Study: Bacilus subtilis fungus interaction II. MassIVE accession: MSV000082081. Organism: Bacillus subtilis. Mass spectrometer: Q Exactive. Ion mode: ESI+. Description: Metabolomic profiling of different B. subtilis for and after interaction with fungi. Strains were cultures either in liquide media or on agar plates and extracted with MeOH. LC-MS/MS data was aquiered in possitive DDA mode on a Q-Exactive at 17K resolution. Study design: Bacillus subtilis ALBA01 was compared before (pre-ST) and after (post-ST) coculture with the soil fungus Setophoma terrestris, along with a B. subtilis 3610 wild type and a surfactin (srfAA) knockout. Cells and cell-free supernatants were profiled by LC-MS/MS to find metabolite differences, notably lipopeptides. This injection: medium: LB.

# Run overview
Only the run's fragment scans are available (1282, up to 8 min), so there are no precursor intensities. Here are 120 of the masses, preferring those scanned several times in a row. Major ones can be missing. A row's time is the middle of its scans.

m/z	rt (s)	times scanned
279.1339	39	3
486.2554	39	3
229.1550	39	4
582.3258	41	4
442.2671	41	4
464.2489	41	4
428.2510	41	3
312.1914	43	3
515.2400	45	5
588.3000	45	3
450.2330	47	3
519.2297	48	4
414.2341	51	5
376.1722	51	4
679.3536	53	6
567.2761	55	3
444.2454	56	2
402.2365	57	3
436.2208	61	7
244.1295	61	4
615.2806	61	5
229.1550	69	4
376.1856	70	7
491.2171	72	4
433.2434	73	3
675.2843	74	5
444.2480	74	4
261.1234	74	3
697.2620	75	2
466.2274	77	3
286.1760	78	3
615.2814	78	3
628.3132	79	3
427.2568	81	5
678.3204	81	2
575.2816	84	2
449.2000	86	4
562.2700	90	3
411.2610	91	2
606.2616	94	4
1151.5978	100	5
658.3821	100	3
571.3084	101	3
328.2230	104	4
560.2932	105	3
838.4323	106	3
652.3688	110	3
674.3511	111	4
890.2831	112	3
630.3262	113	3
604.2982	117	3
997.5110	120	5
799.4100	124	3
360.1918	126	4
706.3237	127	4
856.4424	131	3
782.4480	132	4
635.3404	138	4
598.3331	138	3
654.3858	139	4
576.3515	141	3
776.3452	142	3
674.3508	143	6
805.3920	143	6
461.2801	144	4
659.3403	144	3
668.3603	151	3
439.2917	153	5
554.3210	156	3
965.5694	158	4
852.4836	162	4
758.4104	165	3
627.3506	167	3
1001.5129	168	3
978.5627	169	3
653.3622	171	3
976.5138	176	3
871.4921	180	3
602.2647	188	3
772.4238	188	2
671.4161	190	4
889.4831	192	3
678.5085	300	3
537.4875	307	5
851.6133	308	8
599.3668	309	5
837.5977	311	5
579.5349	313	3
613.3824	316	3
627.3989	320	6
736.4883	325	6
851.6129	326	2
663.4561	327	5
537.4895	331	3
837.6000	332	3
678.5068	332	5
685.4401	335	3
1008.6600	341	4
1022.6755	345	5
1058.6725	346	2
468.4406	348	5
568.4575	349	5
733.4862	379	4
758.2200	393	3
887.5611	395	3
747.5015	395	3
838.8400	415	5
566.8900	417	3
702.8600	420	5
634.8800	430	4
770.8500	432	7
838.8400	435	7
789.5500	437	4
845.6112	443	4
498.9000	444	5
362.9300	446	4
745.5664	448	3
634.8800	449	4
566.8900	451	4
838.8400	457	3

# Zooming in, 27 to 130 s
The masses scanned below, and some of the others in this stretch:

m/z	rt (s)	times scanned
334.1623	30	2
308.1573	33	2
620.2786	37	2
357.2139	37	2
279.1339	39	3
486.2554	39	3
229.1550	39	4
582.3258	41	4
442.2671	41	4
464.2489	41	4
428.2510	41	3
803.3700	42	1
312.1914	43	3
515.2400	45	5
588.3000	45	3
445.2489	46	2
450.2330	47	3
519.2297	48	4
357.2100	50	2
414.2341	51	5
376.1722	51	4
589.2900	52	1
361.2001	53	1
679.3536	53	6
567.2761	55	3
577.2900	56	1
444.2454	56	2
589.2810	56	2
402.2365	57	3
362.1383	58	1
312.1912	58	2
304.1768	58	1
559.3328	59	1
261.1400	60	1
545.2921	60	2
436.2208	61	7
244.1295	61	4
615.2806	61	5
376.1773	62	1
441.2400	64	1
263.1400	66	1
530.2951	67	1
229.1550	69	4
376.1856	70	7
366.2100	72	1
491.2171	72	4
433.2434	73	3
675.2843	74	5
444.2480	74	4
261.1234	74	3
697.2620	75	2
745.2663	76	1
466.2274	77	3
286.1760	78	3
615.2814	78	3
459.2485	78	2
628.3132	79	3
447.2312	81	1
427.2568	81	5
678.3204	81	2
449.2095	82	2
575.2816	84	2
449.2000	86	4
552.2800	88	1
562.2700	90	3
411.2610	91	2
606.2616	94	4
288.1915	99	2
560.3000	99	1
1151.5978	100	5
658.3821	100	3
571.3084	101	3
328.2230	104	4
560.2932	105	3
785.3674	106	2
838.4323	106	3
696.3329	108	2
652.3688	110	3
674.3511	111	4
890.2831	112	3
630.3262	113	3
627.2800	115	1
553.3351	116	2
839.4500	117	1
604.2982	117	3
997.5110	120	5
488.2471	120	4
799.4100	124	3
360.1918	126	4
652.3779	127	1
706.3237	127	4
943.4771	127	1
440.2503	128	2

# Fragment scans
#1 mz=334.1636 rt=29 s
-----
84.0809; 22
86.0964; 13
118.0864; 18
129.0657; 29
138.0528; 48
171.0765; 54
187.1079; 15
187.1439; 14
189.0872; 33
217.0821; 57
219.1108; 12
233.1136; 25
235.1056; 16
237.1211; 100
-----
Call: Small ions: 171.0765 C7H11N2O3+, 129.0657 C5H9N2O2+, 118.0864 C5H12NO2+, 86.0964 C5H12N+, 84.0809 C5H10N+.

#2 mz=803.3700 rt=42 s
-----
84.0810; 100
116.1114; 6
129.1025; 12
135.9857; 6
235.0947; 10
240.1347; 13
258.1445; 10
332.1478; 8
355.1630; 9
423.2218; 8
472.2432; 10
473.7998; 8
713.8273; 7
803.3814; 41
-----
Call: Small ions: 129.1025 C6H13N2O+, 84.0810 C5H10N+.

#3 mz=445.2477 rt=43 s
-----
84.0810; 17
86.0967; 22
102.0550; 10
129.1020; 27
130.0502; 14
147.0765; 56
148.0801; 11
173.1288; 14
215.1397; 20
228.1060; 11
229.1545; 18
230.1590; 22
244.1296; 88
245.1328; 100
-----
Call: Small ions: 173.1288 C8H17N2O2+, 147.0765 C5H11N2O3+, 130.0502 C5H8NO3+, 102.0550 C4H8NO2+, 86.0967 C5H12N+, 84.0810 C5H10N+.

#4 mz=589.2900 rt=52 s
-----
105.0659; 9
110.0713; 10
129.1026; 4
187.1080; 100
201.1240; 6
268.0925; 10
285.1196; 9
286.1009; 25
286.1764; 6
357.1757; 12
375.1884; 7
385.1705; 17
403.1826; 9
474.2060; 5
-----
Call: Small ions: 110.0713 C5H8N3+, 105.0659 C3H9N2O2+.

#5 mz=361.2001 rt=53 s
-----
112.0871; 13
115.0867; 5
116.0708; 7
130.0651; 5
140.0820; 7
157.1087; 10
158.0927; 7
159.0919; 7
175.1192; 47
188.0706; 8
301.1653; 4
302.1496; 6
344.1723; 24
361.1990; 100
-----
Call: Tentatively N=C(N)NCCCC(N)C(=O)NC(Cc1c[nH]c2ccccc12)C(=O)O or a related isomer (C17H24N6O3, [M+H]+). Estimated probability 0.57. Class: Carboxylic acids and derivatives.
Fragment ions:
  m/z 361.1990 C17H25N6O3+ precursor
  m/z 344.1723 C17H22N5O3+ (loss of NH3)
  m/z 302.1496 C16H20N3O3+ (loss of CH5N3)
  m/z 301.1653 C16H21N4O2+ (loss of CH4N2O)
  m/z 188.0706 C11H10NO2+
  m/z 175.1192 C6H15N4O2+
  m/z 159.0919 C10H11N2+
  m/z 158.0927 C6H12N3O2+
  m/z 157.1087 C6H13N4O+
  m/z 140.0820 C6H10N3O+
  m/z 130.0651 C9H8N+
  m/z 116.0708 C5H10NO2+
  m/z 115.0867 C5H11N2O+
  m/z 112.0871 C5H10N3+

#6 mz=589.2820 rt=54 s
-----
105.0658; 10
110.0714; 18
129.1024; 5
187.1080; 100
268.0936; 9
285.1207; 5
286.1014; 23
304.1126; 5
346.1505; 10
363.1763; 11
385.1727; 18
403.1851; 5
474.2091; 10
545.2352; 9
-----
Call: Ion C24H41N6O11+, likely [M+H]+ of C24H40N6O11; structure open. A better scan would help confirm this. Estimated probability 0.85.
Fragment ions:
  m/z 474.2091 C20H32N3O10+
  m/z 385.1727 C16H25N4O7+
  m/z 346.1505 C15H24NO8+
  m/z 285.1207 C11H17N4O5+
  m/z 268.0936 C11H14N3O5+
  m/z 187.1080 C8H15N2O3+
  m/z 129.1024 C6H13N2O+
  m/z 110.0714 C5H8N3+
  m/z 105.0658 C3H9N2O2+

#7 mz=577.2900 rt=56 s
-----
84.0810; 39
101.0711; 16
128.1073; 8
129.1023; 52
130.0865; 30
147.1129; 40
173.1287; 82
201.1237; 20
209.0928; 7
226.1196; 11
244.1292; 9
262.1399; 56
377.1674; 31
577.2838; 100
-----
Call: Small ions: 173.1287 C8H17N2O2+, 147.1129 C6H15N2O2+, 130.0865 C6H12NO2+, 129.1023 C6H13N2O+, 128.1073 C7H14NO+, 101.0711 C4H9N2O+, 84.0810 C5H10N+.

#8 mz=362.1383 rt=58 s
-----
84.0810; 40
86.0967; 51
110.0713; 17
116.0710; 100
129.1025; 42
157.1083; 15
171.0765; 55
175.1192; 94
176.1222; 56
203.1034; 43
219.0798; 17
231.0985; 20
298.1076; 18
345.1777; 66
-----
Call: Small ions: 171.0765 C7H11N2O3+, 157.1083 C6H13N4O+, 129.1025 C6H13N2O+, 116.0710 C5H10NO2+, 110.0713 C5H8N3+, 86.0967 C5H12N+, 84.0810 C5H10N+.

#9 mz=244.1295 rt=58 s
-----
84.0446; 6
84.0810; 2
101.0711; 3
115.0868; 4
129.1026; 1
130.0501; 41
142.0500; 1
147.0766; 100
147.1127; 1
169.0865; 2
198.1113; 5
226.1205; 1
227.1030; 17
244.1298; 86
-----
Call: Tentatively Pro-Gln, NC(=O)CCC(NC(=O)C1CCCN1)C(=O)O or a related isomer (C10H17N3O4, [M+H]+). Estimated probability 0.67. Class: Carboxylic acids and derivatives.
Fragment ions:
  m/z 244.1298 C10H18N3O4+ precursor
  m/z 227.1030 C10H15N2O4+ (loss of NH3)
  m/z 147.0766 C5H11N2O3+ (loss of C5H7NO)
  m/z 130.0501 C5H8NO3+
  m/z 115.0868 C5H11N2O+
  m/z 84.0446 C4H6NO+

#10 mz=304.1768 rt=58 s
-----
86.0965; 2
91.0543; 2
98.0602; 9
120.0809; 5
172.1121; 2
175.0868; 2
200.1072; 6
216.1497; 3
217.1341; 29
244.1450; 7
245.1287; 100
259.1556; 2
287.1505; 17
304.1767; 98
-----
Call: [M+H]+ of C15H21N5O2; probably N=C(N)NCCCC1NC(=O)C(Cc2ccccc2)NC1=O or a near isomer. Estimated probability 0.75. Class: Carboxylic acids and derivatives.
Fragment ions:
  m/z 304.1767 C15H22N5O2+ precursor
  m/z 287.1505 C15H19N4O2+ (loss of NH3)
  m/z 245.1287 C14H17N2O2+ (loss of CH5N3)
  m/z 244.1450 C14H18N3O+ (loss of CH4N2O)
  m/z 217.1341 C13H17N2O+ (loss of C2H5N3O)
  m/z 200.1072 C13H14NO+
  m/z 120.0809 C8H10N+
  m/z 98.0602 C5H8NO+

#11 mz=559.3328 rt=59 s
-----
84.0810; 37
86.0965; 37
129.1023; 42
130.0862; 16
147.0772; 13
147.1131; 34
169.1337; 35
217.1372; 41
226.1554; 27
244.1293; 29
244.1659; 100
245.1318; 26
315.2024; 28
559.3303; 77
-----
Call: Small ions: 169.1337 C9H17N2O+, 147.1131 C6H15N2O2+, 130.0862 C6H12NO2+, 129.1023 C6H13N2O+, 86.0965 C5H12N+, 84.0810 C5H10N+.

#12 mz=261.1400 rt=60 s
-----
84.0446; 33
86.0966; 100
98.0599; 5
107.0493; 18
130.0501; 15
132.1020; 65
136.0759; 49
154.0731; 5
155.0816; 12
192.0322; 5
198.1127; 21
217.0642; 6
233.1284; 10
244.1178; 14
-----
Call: Ion formula probably C18H17N2+. This spectrum alone may not be enough to confirm it. Some main peaks are unassigned, so the spectrum may be mixed.

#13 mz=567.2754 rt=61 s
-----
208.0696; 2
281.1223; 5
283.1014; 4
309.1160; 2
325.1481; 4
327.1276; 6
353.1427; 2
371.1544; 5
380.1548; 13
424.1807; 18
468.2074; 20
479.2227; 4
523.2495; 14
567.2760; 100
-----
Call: Ion C23H40N6NaO9+, likely [M+Na]+ of C23H40N6O9; structure open. Estimated probability 0.83.
Candidates for C23H40N6O9 [M+Na]+, with the chance of each:
  CC(C)C(NC(=O)C1CCCN1C(=O)C(NC(=O)C(CCC(N)=O)NC(=O)C(N)C(C)O)C(C)O)C(=O)O (in silico) 18%
  not listed 82%
Fragment ions:
  m/z 567.2760 C23H40N6NaO9+ precursor
  m/z 479.2227 C19H32N6NaO7+ (loss of C4H8O2)
  m/z 424.1807 C16H27N5NaO7+
  m/z 380.1548 C14H23N5NaO6+
  m/z 371.1544 C13H24N4NaO7+
  m/z 208.0696 C7H11N3NaO3+

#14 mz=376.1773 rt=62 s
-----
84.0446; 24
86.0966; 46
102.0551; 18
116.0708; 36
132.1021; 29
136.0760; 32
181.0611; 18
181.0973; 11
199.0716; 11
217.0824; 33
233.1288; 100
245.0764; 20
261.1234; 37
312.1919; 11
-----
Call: Small ions: 136.0760 C8H10NO+, 132.1021 C6H14NO2+, 116.0708 C5H10NO2+, 102.0551 C4H8NO2+, 86.0966 C5H12N+, 84.0446 C4H6NO+.

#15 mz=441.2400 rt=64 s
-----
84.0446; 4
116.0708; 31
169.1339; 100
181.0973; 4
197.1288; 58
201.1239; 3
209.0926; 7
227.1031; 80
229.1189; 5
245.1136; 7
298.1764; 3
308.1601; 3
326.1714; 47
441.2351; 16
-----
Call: Small ions: 169.1339 C9H17N2O+, 116.0708 C5H10NO2+. Formula candidates: C22H37N2O5S+ 0.09.

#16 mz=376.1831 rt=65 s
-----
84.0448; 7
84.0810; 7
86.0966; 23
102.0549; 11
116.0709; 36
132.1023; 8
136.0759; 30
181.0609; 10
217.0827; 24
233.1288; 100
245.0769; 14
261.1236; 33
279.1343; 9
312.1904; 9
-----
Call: Small ions: 136.0759 C8H10NO+, 132.1023 C6H14NO2+, 116.0709 C5H10NO2+, 102.0549 C4H8NO2+, 86.0966 C5H12N+, 84.0810 C5H10N+, 84.0448 C4H6NO+.

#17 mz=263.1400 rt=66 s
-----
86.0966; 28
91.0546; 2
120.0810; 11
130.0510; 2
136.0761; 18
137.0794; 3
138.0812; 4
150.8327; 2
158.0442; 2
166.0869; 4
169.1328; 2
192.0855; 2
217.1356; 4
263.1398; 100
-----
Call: Ion C14H19N2O3+, likely [M+H]+ of C14H18N2O3; structure open. Estimated probability 0.74.
Fragment ions:
  m/z 263.1398 C14H19N2O3+ precursor
  m/z 166.0869 C9H12NO2+ (loss of C5H7NO)
  m/z 136.0761 C8H10NO+
  m/z 130.0510 C5H8NO3+
  m/z 120.0810 C8H10N+
  m/z 91.0546 C7H7+
  m/z 86.0966 C5H12N+

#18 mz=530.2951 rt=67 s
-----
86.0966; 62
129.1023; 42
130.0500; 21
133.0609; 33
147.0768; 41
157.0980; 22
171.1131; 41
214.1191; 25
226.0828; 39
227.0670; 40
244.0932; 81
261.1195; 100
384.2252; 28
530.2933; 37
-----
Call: Tentatively CCC(C)C(N)C(=O)NCC(=O)NC(C(=O)NC(CC(N)=O)C(=O)NC(CCC(N)=O)C(=O)O)C(C)C or a related isomer (C22H39N7O8, [M+H]+). Estimated probability 0.51. Class: Polypeptides.
Candidates for C22H39N7O8 [M+H]+, with the chance of each:
  CCC(C)C(N)C(=O)NCC(=O)NC(C(=O)NC(CC(N)=O)C(=O)NC(CCC(N)=O)C(=O)O)C(C)C 11%
  CC(C)CC(N)C(=O)NCC(=O)NC(C(=O)NC(CC(N)=O)C(=O)NC(CCC(N)=O)C(=O)O)C(C)C (in silico) 3%
  not listed 86%
Fragment ions:
  m/z 530.2933 C22H40N7O8+ precursor
  m/z 384.2252 C17H30N5O5+
  m/z 261.1195 C9H17N4O5+
  m/z 244.0932 C9H14N3O5+
  m/z 226.0828 C9H12N3O4+
  m/z 214.1191 C9H16N3O3+
  m/z 171.1131 C8H15N2O2+
  m/z 157.0980 C7H13N2O2+
  m/z 147.0768 C5H11N2O3+
  m/z 133.0609 C4H9N2O3+
  m/z 130.0500 C5H8NO3+
  m/z 129.1023 C6H13N2O+
  m/z 86.0966 C5H12N+

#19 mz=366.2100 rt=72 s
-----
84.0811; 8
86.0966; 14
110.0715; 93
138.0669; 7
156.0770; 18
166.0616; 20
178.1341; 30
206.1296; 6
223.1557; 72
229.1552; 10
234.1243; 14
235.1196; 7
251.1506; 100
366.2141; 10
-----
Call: Small ions: 156.0770 C6H10N3O2+, 110.0715 C5H8N3+, 86.0966 C5H12N+, 84.0811 C5H10N+.

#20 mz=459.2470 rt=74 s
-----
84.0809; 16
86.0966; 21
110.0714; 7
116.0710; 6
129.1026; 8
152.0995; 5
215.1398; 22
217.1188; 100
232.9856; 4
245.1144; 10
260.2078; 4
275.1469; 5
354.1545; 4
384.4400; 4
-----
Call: Small ions: 129.1026 C6H13N2O+, 116.0710 C5H10NO2+, 110.0714 C5H8N3+, 86.0966 C5H12N+, 84.0809 C5H10N+.

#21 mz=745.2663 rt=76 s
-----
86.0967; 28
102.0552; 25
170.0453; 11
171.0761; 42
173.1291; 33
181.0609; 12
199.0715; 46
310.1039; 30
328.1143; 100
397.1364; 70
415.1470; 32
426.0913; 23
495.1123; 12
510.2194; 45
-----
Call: Small ions: 173.1291 C8H17N2O2+, 171.0761 C7H11N2O3+, 102.0552 C4H8NO2+, 86.0967 C5H12N+. Formula candidates: C32H45N2O18+ 0.15.

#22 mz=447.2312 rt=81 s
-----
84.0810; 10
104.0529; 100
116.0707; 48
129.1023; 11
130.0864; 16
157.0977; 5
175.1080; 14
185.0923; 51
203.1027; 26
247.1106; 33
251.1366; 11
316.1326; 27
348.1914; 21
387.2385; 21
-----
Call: Small ions: 157.0977 C7H13N2O2+, 130.0864 C6H12NO2+, 129.1023 C6H13N2O+, 116.0707 C5H10NO2+, 84.0810 C5H10N+. Formula candidates: C24H35N2O4S+ 0.11.

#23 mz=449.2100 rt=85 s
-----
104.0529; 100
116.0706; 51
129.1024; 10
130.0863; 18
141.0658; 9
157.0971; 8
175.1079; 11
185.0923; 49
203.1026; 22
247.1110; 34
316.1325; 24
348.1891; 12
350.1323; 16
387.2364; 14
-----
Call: Small ions: 141.0658 C6H9N2O2+, 130.0863 C6H12NO2+, 129.1024 C6H13N2O+, 116.0706 C5H10NO2+. Formula candidates: C23H33N2O5S+ 0.14.

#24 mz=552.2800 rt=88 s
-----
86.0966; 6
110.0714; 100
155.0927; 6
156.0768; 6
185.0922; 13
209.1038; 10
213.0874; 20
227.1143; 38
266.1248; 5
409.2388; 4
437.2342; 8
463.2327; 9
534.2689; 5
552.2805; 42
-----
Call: Ion formula probably C24H38N7O8+. Estimated probability 0.82. Class: Polypeptides.
Fragment ions:
  m/z 552.2805 C24H38N7O8+ precursor
  m/z 534.2689 C24H36N7O7+ (loss of H2O)
  m/z 437.2342 C16H33N6O8+
  m/z 227.1143 C9H15N4O3+
  m/z 213.0874 C9H13N2O4+
  m/z 209.1038 C9H13N4O2+
  m/z 185.0922 C8H13N2O3+
  m/z 156.0768 C6H10N3O2+
  m/z 155.0927 C6H11N4O+
  m/z 110.0714 C5H8N3+
  m/z 86.0966 C5H12N+

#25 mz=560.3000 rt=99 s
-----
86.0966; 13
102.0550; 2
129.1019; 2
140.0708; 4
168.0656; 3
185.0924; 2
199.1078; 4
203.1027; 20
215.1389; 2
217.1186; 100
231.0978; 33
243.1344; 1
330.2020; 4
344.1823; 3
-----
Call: Small ions: 86.0966 C5H12N+. Formula candidates: C26H46N3O8S+ 0.45.

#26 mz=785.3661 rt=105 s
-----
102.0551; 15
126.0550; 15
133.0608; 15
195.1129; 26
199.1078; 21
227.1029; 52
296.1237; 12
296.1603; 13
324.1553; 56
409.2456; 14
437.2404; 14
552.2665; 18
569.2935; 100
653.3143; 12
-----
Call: Ion C33H53N8O14+, likely [M+H]+ of C33H52N8O14; structure open. Estimated probability 0.81.
Fragment ions:
  m/z 653.3143 C29H45N6O11+
  m/z 324.1553 C15H22N3O5+
  m/z 296.1603 C14H22N3O4+
  m/z 296.1237 C13H18N3O5+
  m/z 227.1029 C10H15N2O4+
  m/z 199.1078 C9H15N2O3+
  m/z 195.1129 C10H15N2O2+
  m/z 133.0608 C4H9N2O3+
  m/z 126.0550 C6H8NO2+
  m/z 102.0551 C4H8NO2+

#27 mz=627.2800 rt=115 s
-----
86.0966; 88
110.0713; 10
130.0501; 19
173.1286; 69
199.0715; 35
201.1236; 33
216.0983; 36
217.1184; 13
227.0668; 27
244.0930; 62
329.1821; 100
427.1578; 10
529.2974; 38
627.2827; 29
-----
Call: Small ions: 173.1286 C8H17N2O2+, 130.0501 C5H8NO3+, 110.0713 C5H8N3+, 86.0966 C5H12N+.

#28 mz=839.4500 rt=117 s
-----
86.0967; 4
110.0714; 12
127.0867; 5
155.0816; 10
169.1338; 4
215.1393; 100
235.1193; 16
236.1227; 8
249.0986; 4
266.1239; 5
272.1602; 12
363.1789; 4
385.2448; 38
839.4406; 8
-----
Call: Small ions: 155.0816 C7H11N2O2+, 110.0714 C5H8N3+.

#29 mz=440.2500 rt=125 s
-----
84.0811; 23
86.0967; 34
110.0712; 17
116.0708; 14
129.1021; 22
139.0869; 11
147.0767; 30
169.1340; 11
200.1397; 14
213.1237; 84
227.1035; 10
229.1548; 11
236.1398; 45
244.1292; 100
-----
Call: Ion formula probably C20H34N5O6+. Estimated probability 0.59.
Fragment ions:
  m/z 244.1292 C10H18N3O4+
  m/z 236.1398 C12H18N3O2+
  m/z 229.1548 C11H21N2O3+
  m/z 227.1035 C10H15N2O4+
  m/z 213.1237 C10H17N2O3+
  m/z 200.1397 C9H18N3O2+
  m/z 169.1340 C9H17N2O+
  m/z 147.0767 C5H11N2O3+
  m/z 139.0869 C7H11N2O+
  m/z 129.1021 C6H13N2O+
  m/z 116.0708 C5H10NO2+
  m/z 110.0712 C5H8N3+
  m/z 86.0967 C5H12N+
  m/z 84.0811 C5H10N+

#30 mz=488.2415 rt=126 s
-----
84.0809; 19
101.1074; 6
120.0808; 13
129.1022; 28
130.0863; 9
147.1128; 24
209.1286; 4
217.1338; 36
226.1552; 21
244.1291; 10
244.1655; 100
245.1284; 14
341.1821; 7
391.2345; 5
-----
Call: Small ions: 147.1128 C6H15N2O2+, 130.0863 C6H12NO2+, 129.1022 C6H13N2O+, 120.0808 C8H10N+, 101.1074 C5H13N2+, 84.0809 C5H10N+.

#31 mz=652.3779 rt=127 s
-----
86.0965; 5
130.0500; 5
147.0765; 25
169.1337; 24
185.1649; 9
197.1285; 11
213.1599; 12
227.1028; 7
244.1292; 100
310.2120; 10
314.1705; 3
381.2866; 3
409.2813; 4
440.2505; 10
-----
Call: Small ions: 169.1337 C9H17N2O+, 147.0765 C5H11N2O3+.

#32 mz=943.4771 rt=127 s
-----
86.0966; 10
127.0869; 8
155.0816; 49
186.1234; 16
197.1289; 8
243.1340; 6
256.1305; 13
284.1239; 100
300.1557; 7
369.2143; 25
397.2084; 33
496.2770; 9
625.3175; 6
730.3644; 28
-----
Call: Ion formula probably C40H67N10O16+. Another ion of the same compound would help confirm this. Estimated probability 0.58.
Fragment ions:
  m/z 300.1557 C13H22N3O5+
  m/z 284.1239 C12H18N3O5+
  m/z 243.1340 C11H19N2O4+
  m/z 197.1289 C10H17N2O2+
  m/z 186.1234 C8H16N3O2+
  m/z 155.0816 C7H11N2O2+
  m/z 127.0869 C6H11N2O+
  m/z 86.0966 C5H12N+

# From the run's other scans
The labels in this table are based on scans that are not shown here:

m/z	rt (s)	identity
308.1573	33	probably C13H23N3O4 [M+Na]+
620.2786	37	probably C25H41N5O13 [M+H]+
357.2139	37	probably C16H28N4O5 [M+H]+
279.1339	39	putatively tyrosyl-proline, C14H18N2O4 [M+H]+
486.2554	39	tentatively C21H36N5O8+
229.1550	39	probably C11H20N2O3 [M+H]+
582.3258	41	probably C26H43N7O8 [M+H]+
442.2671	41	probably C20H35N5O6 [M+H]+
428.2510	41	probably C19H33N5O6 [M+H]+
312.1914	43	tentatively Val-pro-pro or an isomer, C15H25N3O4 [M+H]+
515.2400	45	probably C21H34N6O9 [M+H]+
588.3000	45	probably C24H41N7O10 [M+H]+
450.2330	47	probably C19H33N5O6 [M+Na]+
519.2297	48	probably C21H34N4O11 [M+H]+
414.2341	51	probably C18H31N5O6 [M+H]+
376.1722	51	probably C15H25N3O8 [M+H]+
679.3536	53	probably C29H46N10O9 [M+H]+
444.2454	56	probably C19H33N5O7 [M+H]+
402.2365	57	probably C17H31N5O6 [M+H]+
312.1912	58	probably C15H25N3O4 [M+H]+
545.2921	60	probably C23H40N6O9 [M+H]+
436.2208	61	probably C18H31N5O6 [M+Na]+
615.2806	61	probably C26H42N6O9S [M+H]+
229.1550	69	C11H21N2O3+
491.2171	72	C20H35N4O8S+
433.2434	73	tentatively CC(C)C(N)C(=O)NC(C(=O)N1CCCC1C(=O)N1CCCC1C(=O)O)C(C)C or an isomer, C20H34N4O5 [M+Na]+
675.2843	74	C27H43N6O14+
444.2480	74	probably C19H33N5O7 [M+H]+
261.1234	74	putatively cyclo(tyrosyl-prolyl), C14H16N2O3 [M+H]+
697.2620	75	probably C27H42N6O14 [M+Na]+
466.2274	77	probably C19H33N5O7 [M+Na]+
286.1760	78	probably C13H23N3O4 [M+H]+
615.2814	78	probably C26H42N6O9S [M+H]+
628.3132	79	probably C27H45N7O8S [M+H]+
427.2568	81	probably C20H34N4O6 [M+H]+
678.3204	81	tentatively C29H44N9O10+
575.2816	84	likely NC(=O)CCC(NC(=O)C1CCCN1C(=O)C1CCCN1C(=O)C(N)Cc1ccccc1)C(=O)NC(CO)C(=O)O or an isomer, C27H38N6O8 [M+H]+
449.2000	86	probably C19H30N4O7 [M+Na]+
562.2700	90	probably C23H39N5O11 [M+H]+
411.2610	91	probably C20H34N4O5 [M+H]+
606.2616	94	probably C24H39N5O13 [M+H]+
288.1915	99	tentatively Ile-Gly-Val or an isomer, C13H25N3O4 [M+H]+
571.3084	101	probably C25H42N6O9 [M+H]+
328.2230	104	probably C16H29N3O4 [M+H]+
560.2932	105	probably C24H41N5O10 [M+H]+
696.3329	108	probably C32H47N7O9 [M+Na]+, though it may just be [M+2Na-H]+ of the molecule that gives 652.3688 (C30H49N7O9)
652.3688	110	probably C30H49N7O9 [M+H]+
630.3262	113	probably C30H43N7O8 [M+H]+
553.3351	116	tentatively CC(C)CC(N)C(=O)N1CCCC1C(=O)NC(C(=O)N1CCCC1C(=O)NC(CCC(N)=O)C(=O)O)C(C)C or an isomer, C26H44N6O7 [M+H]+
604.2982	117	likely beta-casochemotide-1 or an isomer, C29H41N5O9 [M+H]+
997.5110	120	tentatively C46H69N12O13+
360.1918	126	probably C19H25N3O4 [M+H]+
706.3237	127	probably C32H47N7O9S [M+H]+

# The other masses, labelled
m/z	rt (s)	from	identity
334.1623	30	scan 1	not assigned
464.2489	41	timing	probably [M+Na]+ of the molecule that gives 442.2671 (C20H35N5O6)
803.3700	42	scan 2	not assigned
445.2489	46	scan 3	not assigned
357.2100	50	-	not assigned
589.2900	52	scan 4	not assigned
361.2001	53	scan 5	tentatively N=C(N)NCCCC(N)C(=O)NC(Cc1c[nH]c2ccccc12)C(=O)O or an isomer, C17H24N6O3 [M+H]+
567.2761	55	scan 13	probably C23H40N6O9 [M+Na]+
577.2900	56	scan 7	not assigned
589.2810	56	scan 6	probably C24H40N6O11 [M+H]+
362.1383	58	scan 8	not assigned
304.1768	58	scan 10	likely N=C(N)NCCCC1NC(=O)C(Cc2ccccc2)NC1=O or an isomer, C15H21N5O2 [M+H]+
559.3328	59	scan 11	not assigned
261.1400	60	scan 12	tentatively C18H17N2+ (the spectrum may be mixed)
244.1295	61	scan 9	tentatively Pro-Gln or an isomer, C10H17N3O4 [M+H]+
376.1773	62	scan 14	not assigned
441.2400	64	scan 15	not assigned
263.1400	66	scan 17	probably C14H18N2O3 [M+H]+
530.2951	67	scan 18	tentatively CCC(C)C(N)C(=O)NCC(=O)NC(C(=O)NC(CC(N)=O)C(=O)NC(CCC(N)=O)C(=O)O)C(C)C or an isomer, C22H39N7O8 [M+H]+
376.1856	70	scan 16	not assigned
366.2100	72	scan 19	not assigned
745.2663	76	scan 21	not assigned
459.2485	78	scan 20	not assigned
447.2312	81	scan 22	not assigned
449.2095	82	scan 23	not assigned
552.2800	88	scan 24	tentatively C24H38N7O8+
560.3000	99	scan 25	not assigned
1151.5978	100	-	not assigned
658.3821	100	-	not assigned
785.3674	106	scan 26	probably C33H52N8O14 [M+H]+
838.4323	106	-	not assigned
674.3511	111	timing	probably [M+Na]+ of the molecule that gives 652.3688 (C30H49N7O9)
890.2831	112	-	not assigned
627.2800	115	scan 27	not assigned
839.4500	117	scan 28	not assigned
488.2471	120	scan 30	not assigned
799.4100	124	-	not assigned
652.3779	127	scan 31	not assigned
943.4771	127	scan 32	tentatively C40H67N10O16+
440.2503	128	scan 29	tentatively C20H34N5O6+

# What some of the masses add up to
- At 41 s, 2 masses probably come from one molecule, C20H35N5O6: 442.2671 [M+H]+ and 464.2489 [M+Na]+.
- At 110 s, 2 masses probably come from one molecule, C30H49N7O9: 652.3688 [M+H]+ and 674.3511 [M+Na]+.